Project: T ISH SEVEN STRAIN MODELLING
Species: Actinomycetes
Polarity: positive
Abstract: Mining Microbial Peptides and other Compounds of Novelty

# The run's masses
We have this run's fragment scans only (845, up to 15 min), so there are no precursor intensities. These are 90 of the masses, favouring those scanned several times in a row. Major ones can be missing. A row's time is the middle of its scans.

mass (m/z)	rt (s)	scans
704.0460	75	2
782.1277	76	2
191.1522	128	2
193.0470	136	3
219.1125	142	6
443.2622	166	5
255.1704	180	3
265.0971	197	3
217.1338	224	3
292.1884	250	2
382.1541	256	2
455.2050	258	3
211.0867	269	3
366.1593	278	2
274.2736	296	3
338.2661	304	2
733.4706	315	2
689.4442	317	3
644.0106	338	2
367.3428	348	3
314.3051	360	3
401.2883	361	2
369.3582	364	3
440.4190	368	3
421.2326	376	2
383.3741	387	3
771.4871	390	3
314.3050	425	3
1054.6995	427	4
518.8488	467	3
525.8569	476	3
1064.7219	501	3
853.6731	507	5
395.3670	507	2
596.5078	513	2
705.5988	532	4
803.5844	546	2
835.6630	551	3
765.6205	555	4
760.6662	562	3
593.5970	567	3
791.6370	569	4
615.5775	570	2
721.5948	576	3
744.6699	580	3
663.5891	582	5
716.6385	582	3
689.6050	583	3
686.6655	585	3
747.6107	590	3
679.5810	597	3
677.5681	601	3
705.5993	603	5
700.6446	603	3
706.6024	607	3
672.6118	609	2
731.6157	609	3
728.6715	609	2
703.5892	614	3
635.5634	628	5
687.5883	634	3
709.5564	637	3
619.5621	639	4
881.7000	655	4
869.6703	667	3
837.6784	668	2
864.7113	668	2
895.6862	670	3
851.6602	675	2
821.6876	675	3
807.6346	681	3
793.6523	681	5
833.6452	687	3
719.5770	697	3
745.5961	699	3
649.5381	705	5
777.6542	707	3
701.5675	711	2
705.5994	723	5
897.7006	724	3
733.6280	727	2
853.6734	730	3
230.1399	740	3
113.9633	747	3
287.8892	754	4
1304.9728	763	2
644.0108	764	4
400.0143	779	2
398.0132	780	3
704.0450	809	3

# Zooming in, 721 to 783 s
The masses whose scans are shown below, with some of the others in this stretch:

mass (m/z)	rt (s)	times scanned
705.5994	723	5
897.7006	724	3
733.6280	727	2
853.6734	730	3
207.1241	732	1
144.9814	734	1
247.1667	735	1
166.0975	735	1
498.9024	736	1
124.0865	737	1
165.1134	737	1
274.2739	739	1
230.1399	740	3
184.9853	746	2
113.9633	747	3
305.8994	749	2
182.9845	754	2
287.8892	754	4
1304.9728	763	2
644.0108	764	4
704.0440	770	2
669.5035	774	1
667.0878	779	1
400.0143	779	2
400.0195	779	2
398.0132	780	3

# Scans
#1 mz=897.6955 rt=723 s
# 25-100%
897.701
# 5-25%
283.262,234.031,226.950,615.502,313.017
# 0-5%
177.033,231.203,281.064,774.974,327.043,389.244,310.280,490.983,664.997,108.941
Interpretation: Ion formula probably C50H98NaO11+. This ion alone may not settle the call.

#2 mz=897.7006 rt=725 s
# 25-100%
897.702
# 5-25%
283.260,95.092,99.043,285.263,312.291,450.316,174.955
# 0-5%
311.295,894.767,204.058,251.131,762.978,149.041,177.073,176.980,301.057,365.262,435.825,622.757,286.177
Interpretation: Ion formula probably C50H98NaO11+. This ion alone may not settle the call.

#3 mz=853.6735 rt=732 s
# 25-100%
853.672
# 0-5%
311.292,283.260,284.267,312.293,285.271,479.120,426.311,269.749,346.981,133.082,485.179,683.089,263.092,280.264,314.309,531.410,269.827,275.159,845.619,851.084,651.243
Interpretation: Ion formula probably C50H93O10+.

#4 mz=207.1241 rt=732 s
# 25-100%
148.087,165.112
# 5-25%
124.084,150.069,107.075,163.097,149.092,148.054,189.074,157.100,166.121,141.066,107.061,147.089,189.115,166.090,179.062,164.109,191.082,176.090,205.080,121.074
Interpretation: Ion C10H15N4O+, likely [M+H]+ of C10H14N4O; structure open. This scan alone may not settle the call. (p = 0.84).
Assigned peaks: 165.112 = C8H13N4+ | 163.097 = C8H11N4+ | 148.087 = C8H10N3+ | 107.061 = C6H7N2+

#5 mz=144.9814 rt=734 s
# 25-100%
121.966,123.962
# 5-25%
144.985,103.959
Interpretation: Ion formula probably C2H7ClO3P+. Much of the strong signal is not assigned to this ion.

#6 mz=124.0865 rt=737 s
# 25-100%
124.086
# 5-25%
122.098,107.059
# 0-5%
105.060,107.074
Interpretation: Composition C6H10N3+; not identified further. This scan alone may not settle the call.

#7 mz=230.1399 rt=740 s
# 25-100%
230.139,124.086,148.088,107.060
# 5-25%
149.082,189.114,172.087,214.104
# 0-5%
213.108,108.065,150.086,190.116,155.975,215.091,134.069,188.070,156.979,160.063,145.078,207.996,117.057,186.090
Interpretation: Ion formula probably C12H16N5+. This ion alone may not settle the call. (p = 0.52).
Assigned peaks: 230.139 = precursor | 172.087 = C10H10N3+ | 149.082 = C7H9N4+ | 124.086 = C6H10N3+ | 107.060 = C6H7N2+

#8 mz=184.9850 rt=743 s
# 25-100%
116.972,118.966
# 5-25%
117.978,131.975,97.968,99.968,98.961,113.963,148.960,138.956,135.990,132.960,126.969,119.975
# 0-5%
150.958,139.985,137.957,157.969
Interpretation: Reads as inorganic or metal-containing ion. (p = 0.80)

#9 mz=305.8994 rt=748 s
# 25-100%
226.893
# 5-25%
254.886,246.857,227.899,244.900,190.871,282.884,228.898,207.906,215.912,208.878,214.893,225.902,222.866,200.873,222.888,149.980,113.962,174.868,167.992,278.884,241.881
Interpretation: Reads as inorganic or metal-containing ion. This scan alone may not settle the call. (p = 0.78)

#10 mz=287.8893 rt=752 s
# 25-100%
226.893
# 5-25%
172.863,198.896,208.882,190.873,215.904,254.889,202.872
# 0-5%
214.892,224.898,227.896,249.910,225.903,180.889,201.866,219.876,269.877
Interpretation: Reads as inorganic or metal-containing ion. (p = 0.80)

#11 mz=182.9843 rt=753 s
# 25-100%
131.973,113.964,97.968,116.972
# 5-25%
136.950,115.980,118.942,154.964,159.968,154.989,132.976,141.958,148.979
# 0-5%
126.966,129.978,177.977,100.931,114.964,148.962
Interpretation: Reads as inorganic or metal-containing ion. (p = 0.80)

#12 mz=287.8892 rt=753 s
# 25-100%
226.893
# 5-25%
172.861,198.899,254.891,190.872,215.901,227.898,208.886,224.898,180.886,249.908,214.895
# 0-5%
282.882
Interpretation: Reads as inorganic or metal-containing ion. (p = 0.80)

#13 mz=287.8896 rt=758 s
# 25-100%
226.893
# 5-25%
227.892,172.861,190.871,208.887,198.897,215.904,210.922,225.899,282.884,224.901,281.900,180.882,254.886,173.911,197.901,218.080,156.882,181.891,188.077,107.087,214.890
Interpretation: Reads as inorganic or metal-containing ion. (p = 0.80)

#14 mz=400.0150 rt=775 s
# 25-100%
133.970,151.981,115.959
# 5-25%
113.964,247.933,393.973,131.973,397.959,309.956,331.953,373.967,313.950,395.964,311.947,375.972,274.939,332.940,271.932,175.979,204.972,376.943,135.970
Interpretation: Reads as inorganic or metal-containing ion. (p = 0.80)

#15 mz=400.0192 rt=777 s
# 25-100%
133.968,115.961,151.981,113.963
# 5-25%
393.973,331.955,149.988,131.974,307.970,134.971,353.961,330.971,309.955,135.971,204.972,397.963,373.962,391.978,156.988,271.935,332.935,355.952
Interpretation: Reads as inorganic or metal-containing ion. (p = 0.80)

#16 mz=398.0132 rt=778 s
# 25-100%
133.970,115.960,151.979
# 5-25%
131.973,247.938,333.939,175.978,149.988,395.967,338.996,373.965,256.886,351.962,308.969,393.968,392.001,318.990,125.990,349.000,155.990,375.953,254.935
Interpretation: Reads as inorganic or metal-containing ion. (p = 0.80)

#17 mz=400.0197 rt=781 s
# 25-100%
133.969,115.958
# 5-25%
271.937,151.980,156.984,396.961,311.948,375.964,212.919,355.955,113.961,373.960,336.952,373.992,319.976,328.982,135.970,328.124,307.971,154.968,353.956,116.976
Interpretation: Reads as inorganic or metal-containing ion. This scan alone may not settle the call. (p = 0.78)

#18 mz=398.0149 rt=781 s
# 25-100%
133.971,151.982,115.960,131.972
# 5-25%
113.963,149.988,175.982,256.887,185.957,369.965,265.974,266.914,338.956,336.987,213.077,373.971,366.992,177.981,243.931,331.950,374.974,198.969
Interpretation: Reads as inorganic or metal-containing ion. (p = 0.80)

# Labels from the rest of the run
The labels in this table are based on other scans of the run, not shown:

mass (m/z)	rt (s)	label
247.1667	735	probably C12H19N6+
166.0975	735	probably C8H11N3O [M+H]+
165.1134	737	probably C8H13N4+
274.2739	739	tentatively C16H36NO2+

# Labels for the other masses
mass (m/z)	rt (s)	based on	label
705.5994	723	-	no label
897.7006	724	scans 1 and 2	tentatively C50H98NaO11+
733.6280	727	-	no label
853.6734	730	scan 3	tentatively C50H93O10+
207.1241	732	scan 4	probably C10H14N4O [M+H]+
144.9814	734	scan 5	tentatively C2H7ClO3P+ (the spectrum may be mixed)
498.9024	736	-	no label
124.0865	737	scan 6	probably C6H10N3+
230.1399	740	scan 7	tentatively C12H16N5+
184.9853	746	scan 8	probably an inorganic or metal-containing ion
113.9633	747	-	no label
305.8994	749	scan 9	probably an inorganic or metal-containing ion
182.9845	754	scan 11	probably an inorganic or metal-containing ion
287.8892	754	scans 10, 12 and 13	probably an inorganic or metal-containing ion
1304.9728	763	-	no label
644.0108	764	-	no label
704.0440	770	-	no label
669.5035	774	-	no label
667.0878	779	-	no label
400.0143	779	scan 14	probably an inorganic or metal-containing ion
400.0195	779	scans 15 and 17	probably an inorganic or metal-containing ion
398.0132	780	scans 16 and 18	probably an inorganic or metal-containing ion